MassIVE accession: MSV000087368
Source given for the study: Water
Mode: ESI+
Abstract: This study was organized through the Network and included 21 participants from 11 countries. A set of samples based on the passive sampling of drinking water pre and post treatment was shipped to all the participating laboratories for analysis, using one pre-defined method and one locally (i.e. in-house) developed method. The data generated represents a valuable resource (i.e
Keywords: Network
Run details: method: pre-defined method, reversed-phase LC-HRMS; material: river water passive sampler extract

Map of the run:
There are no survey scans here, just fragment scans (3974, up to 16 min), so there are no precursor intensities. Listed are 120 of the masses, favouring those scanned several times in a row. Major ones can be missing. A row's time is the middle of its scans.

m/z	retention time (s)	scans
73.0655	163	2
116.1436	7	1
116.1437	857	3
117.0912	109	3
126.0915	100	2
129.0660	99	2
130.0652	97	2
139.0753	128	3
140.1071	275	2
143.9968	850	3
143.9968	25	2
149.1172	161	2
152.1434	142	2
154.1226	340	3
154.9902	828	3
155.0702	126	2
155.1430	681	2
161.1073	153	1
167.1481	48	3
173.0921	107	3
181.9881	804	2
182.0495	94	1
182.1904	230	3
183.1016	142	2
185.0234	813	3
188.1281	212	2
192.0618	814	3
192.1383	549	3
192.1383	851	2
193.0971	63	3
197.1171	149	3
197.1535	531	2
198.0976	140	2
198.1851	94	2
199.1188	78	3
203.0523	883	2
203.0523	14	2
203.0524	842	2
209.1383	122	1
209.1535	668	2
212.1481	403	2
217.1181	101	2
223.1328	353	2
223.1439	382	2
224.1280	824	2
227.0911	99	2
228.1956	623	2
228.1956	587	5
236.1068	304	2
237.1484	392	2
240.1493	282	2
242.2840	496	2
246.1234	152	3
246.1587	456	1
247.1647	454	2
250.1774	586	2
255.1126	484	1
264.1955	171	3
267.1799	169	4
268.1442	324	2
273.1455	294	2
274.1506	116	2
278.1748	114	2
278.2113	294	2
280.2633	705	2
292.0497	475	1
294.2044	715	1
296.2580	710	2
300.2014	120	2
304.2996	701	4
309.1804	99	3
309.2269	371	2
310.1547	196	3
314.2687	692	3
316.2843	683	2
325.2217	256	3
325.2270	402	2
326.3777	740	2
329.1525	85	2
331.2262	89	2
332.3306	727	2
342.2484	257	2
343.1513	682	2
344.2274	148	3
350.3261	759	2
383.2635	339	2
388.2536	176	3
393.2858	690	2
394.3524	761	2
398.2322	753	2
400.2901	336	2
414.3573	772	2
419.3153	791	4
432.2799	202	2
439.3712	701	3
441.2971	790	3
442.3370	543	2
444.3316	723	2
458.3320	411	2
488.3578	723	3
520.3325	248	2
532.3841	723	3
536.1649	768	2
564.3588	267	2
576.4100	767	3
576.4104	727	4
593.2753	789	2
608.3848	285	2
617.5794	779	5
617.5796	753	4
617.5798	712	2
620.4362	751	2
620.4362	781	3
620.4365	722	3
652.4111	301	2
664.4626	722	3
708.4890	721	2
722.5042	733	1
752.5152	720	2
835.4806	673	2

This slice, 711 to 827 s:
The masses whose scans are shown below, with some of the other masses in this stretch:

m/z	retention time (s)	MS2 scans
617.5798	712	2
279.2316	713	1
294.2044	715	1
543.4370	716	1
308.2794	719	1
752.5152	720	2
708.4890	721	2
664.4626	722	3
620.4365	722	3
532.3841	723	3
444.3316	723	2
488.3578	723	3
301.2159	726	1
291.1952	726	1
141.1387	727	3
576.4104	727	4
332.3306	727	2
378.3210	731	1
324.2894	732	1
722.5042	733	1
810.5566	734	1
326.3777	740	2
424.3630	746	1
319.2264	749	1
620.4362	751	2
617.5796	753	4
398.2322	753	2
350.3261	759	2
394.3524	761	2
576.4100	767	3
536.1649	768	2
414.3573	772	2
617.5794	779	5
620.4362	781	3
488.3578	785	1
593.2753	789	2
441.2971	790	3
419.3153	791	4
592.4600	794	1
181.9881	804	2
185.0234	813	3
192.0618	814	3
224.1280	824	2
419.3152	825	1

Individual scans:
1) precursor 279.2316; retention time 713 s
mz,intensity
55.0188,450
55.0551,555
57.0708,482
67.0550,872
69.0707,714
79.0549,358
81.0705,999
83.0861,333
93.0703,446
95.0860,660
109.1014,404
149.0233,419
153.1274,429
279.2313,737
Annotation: Composition C18H31O2+; not identified further. Confidence 1.00.
Peak formulas, by exact mass:
  55.0188 = C3H3O+
  55.0551 = C4H7+
  57.0708 = C4H9+
  67.0550 = C5H7+
  69.0707 = C5H9+
  79.0549 = C6H7+
  81.0705 = C6H9+
  83.0861 = C6H11+
  93.0703 = C7H9+
  95.0860 = C7H11+
  109.1014 = C8H13+
  153.1274 = C10H17O+
  279.2313 = precursor

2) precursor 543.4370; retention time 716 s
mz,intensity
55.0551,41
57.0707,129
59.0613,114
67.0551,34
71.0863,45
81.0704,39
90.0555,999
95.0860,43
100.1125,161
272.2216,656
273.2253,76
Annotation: Composition C30H59N2O6+; not identified further. Confidence 0.99.
Peak formulas, by exact mass:
  55.0551 = C4H7+
  57.0707 = C4H9+
  59.0613 = C2H7N2+
  71.0863 = C5H11+
  90.0555 = C3H8NO2+
  95.0860 = C7H11+
  100.1125 = C6H14N+
  272.2216 = C15H30NO3+

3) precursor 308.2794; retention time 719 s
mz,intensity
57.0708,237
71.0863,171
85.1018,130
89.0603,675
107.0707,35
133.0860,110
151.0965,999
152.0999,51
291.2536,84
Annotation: Ion C16H38NO4+, likely [M+NH4]+ of C16H34O4; structure open. Confidence 0.97.
Peak formulas, by exact mass:
  57.0708 = C4H9+
  71.0863 = C5H11+
  85.1018 = C6H13+
  151.0965 = C6H15O4+
  291.2536 = C16H35O4+ loss of NH3
Structure candidates for C16H34O4 [M+NH4]+, most likely first:
  2-[2-(2-decoxyethoxy)ethoxy]ethanol, CCCCCCCCCCOCCOCCOCCO, p=0.49
  2-[2-[2-(8-methylnonoxy)ethoxy]ethoxy]ethanol, CC(C)CCCCCCCOCCOCCOCCO, p=0.14
  2-[2-[2-(3-methylnonoxy)ethoxy]ethoxy]ethanol, CCCCCCC(C)CCOCCOCCOCCO, p=0.06
  2-[2-[2-(7-methylnonoxy)ethoxy]ethoxy]ethanol, CCC(C)CCCCCCOCCOCCOCCO, p=0.04
  something else, p=0.27

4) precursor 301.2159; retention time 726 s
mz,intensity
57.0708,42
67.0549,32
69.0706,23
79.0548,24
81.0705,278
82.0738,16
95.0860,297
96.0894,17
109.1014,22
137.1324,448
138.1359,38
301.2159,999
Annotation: Composition C20H29O2+; not identified further. Confidence 1.00. Likely class: Prenol lipids.
Peak formulas, by exact mass:
  57.0708 = C4H9+
  67.0549 = C5H7+
  69.0706 = C5H9+
  79.0548 = C6H7+
  81.0705 = C6H9+
  95.0860 = C7H11+
  109.1014 = C8H13+
  137.1324 = C10H17+
  301.2159 = precursor

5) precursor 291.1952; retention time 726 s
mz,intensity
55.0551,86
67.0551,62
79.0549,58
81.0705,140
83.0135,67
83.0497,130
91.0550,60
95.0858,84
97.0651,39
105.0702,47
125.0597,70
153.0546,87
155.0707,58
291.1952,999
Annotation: Ion C18H27O3+, likely [M+H]+ of C18H26O3; structure open. Confidence 0.83.
Peak formulas, by exact mass:
  55.0551 = C4H7+
  67.0551 = C5H7+
  79.0549 = C6H7+
  81.0705 = C6H9+
  83.0135 = C4H3O2+
  83.0497 = C5H7O+
  91.0550 = C7H7+
  95.0858 = C7H11+
  97.0651 = C6H9O+
  105.0702 = C8H9+
  125.0597 = C7H9O2+
  153.0546 = C8H9O3+
  155.0707 = C8H11O3+
  291.1952 = precursor

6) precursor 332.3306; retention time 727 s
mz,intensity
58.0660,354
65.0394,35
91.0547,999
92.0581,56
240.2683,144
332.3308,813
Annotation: [M]+ of C23H42N: Benzyl-dimethyl-tetradecylammonium, CCCCCCCCCCCCCC[N+](C)(C)Cc1ccccc1, or an isomer much like it. Confidence 0.97. Likely class: Benzene and substituted derivatives.
Peak formulas, by exact mass:
  58.0660 = C3H8N+
  91.0547 = C7H7+
  240.2683 = C16H34N+ loss of C7H8
  332.3308 = precursor

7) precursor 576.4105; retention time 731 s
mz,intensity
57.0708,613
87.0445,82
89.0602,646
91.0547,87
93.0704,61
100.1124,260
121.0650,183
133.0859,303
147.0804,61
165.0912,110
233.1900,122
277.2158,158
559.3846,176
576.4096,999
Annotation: Composition C30H58NO9+; not identified further. Confidence 1.00. Likely class: Benzene and substituted derivatives.
Peak formulas, by exact mass:
  57.0708 = C4H9+
  87.0445 = C4H7O2+
  89.0602 = C4H9O2+
  91.0547 = C7H7+
  93.0704 = C7H9+
  121.0650 = C8H9O+
  133.0859 = C6H13O3+
  147.0804 = C10H11O+
  165.0912 = C10H13O2+
  233.1900 = C16H25O+
  277.2158 = C18H29O2+
  559.3846 = C30H55O9+ loss of NH3
  576.4096 = precursor

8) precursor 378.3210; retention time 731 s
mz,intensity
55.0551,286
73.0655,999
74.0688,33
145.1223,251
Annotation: Composition C20H44NO5+; not identified further. Confidence 0.98.
Peak formulas, by exact mass:
  55.0551 = C4H7+
  73.0655 = C4H9O+
  145.1223 = C8H17O2+
Structure candidates, most likely first:
  1,6,11,16,21-pentaoxacyclopentacosane, C1CCOCCCCOCCCCOCCCCOCCCCOC1 as [M+NH4]+, p=0.49
  4-[4-[4-[4-(4-aminobutoxy)butoxy]butoxy]butoxy]butan-1-ol, NCCCCOCCCCOCCCCOCCCCOCCCCO as [M+H]+, p=0.06
  something else, p=0.45

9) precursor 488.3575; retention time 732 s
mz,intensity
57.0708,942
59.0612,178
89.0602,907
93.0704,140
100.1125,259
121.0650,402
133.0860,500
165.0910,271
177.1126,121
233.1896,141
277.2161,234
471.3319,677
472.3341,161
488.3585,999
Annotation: Composition C26H50NO7+; not identified further. Confidence 1.00. Likely class: Benzene and substituted derivatives.
Peak formulas, by exact mass:
  57.0708 = C4H9+
  93.0704 = C7H9+
  121.0650 = C8H9O+
  165.0910 = C10H13O2+
  233.1896 = C16H25O+
  471.3319 = C26H47O7+ loss of NH3
  488.3585 = precursor

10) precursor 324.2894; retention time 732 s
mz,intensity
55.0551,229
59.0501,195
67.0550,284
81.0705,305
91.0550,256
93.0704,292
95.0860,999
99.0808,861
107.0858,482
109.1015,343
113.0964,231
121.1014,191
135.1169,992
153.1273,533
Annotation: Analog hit: rosiptor | C=C1CCC2C(CN)C(C3(C)CCC(O)CC3CO)CCC12C | [M+H]+ | delta +2.0157 | +H2. Formula C20H37NO2, [M+H]+. The formula is firmer than the structure.
Peak formulas, by exact mass:
  55.0551 = C4H7+
  59.0501 = C3H7O+
  67.0550 = C5H7+
  81.0705 = C6H9+
  91.0550 = C7H7+
  93.0704 = C7H9+
  95.0860 = C7H11+
  99.0808 = C6H11O+
  107.0858 = C8H11+
  109.1015 = C8H13+
  121.1014 = C9H13+
  135.1169 = C10H15+

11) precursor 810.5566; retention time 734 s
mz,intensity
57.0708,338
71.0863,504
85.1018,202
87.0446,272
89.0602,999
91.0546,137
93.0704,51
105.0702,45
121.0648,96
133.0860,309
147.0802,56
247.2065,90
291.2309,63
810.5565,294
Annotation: Ion C41H80NO14+, likely [M+NH4]+ of C41H76O14; structure open. Confidence 0.92.
Peak formulas, by exact mass:
  57.0708 = C4H9+
  71.0863 = C5H11+
  85.1018 = C6H13+
  87.0446 = C4H7O2+
  89.0602 = C4H9O2+
  91.0546 = C7H7+
  93.0704 = C7H9+
  105.0702 = C8H9+
  121.0648 = C8H9O+
  133.0860 = C6H13O3+
  147.0802 = C10H11O+
  247.2065 = C17H27O+
  810.5565 = precursor
Structure candidates for C41H76O14 [M+NH4]+, most likely first:
  CCCCCCCCCc1ccc(OCCOCCOCCOCCOCCOCCOCCOCCOCCOCCOCCOCCOCCO)cc1, p=0.46
  CCCCCCC(C)(C)c1ccc(OCCOCCOCCOCCOCCOCCOCCOCCOCCOCCOCCOCCOCCO)cc1, p=0.07
  CCC(C)CCC(CC)c1ccc(OCCOCCOCCOCCOCCOCCOCCOCCOCCOCCOCCOCCOCCO)cc1, p=0.05
  CCCCCC(C)(CC)c1ccc(OCCOCCOCCOCCOCCOCCOCCOCCOCCOCCOCCOCCOCCO)cc1, p=0.04
  something else, p=0.38

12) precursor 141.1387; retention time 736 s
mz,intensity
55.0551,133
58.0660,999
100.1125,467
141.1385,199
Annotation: Composition C8H17N2+; not identified further. Confidence 0.98.
Peak formulas, by exact mass:
  55.0551 = C4H7+ loss of C4H10N2
  58.0660 = C3H8N+ loss of C5H9N
  100.1125 = C6H14N+ loss of C2H3N
  141.1385 = precursor

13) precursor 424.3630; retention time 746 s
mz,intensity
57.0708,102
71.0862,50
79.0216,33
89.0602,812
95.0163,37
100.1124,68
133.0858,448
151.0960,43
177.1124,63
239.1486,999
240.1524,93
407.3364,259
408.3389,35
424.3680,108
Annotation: Likely Laureth-5, CCCCCCCCCCCCOCCOCCOCCOCCOCCO or a close isomer (C22H46O6, [M+NH4]+). Confidence 0.76.
Peak formulas, by exact mass:
  57.0708 = C4H9+
  71.0862 = C5H11+
  151.0960 = C6H15O4+
  239.1486 = C10H23O6+
  407.3364 = C22H47O6+ loss of NH3
  424.3680 = precursor
Structure candidates for C22H46O6 [M+NH4]+, most likely first:
  Laureth-5, CCCCCCCCCCCCOCCOCCOCCOCCOCCO, p=0.48
  CCCCCCCCCCC(C)OCCOCCOCCOCCOCCO, p=0.17
  CCCCCCCCCC(CC)OCCOCCOCCOCCOCCO, p=0.09
  CCCCCCCC(CCCC)OCCOCCOCCOCCOCCO, p=0.04
  something else, p=0.22

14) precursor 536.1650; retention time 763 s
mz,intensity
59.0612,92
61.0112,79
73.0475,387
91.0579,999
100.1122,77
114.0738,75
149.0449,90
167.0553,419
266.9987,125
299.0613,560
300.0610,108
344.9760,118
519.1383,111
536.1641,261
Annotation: Likely siloxane background ion. Confidence 0.95.

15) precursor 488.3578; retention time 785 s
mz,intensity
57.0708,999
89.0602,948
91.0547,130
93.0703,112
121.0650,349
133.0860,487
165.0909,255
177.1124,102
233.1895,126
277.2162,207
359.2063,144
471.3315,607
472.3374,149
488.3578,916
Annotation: Likely CC(C)(C)CC(C)(C)c1ccc(OCCOCCOCCOCCOCCOCCO)cc1 (C26H46O7, [M+NH4]+). Confidence 0.76.
Peak formulas, by exact mass:
  57.0708 = C4H9+ from *C(C)(C)C
  91.0547 = C7H7+
  93.0703 = C7H9+
  121.0650 = C8H9O+
  165.0909 = C10H13O2+
  233.1895 = C16H25O+ from *CCOc1ccc(C(C)(C)CC(C)(C)C)cc1
  359.2063 = C18H31O7+ from *c1ccc(OCCOCCOCCOCCOCCOCCO)cc1
  471.3315 = C26H47O7+ loss of NH3
  488.3578 = precursor
Structure candidates for C26H46O7 [M+NH4]+, most likely first:
  CC(C)(C)CC(C)(C)c1ccc(OCCOCCOCCOCCOCCOCCO)cc1, p=0.76
  something else, p=0.24

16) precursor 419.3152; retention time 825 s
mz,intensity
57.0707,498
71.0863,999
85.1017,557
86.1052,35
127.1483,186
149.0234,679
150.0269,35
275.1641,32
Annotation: Fragments with one fitting formula: 127.1483 C9H19+, 85.1017 C6H13+.

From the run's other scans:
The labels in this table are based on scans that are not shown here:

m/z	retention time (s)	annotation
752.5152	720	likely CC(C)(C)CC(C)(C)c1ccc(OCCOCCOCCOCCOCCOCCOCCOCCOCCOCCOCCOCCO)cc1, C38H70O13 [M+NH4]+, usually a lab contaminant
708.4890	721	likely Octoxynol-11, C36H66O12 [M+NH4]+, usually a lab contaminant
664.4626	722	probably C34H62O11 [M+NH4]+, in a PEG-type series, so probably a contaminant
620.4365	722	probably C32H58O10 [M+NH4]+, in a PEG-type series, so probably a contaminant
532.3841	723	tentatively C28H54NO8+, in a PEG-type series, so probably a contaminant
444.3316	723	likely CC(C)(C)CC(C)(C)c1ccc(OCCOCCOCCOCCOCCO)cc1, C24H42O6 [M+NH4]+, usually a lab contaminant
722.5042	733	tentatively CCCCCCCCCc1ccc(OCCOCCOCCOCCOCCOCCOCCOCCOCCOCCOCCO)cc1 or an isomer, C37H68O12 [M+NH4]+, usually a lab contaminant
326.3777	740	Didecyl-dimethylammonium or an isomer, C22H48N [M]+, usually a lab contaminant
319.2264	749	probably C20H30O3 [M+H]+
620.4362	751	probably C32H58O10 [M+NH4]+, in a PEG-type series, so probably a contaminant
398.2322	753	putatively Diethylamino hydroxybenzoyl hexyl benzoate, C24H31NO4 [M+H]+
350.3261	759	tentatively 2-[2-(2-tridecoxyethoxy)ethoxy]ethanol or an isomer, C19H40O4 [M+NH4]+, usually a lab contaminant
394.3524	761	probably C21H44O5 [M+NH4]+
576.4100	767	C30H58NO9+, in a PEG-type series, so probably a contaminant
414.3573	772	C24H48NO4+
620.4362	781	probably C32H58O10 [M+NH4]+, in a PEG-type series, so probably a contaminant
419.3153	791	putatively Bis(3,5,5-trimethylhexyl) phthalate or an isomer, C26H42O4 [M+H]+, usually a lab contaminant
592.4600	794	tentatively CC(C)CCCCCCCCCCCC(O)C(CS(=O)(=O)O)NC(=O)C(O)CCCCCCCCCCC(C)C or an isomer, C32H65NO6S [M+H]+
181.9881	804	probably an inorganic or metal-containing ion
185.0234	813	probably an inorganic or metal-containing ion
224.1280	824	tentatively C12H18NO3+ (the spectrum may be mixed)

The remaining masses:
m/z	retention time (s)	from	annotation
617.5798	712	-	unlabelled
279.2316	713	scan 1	C18H31O2+
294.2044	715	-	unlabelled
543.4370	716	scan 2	C30H59N2O6+
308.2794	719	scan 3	probably C16H34O4 [M+NH4]+
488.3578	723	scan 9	C26H50NO7+, in a PEG-type series, so probably a contaminant
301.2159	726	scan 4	C20H29O2+
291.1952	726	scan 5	probably C18H26O3 [M+H]+
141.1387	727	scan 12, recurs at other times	C8H17N2+ (perhaps background, or a peak's tail)
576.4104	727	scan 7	C30H58NO9+, in a PEG-type series, so probably a contaminant
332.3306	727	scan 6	Benzyl-dimethyl-tetradecylammonium or an isomer, C23H42N [M]+, usually a lab contaminant
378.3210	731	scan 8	C20H44NO5+
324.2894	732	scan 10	probably C20H37NO2 [M+H]+
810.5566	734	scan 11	probably C41H76O14 [M+NH4]+, in a PEG-type series, so probably a contaminant
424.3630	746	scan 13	likely Laureth-5 or an isomer, C22H46O6 [M+NH4]+, usually a lab contaminant
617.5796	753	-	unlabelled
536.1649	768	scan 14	probably a siloxane background ion
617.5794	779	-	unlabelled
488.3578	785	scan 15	likely CC(C)(C)CC(C)(C)c1ccc(OCCOCCOCCOCCOCCOCCO)cc1, C26H46O7 [M+NH4]+, usually a lab contaminant
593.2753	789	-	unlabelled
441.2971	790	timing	probably [M+Na]+ of the molecule that gives 419.3153 (putatively Bis(3,5,5-trimethylhexyl) phthalate or an isomer), usually a lab contaminant
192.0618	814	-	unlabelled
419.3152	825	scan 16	unlabelled

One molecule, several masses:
- At 791 s, 2 masses probably come from one molecule, putatively Bis(3,5,5-trimethylhexyl) phthalate or an isomer (C26H42O4), usually a lab contaminant: 419.3153 [M+H]+ and 441.2971 [M+Na]+.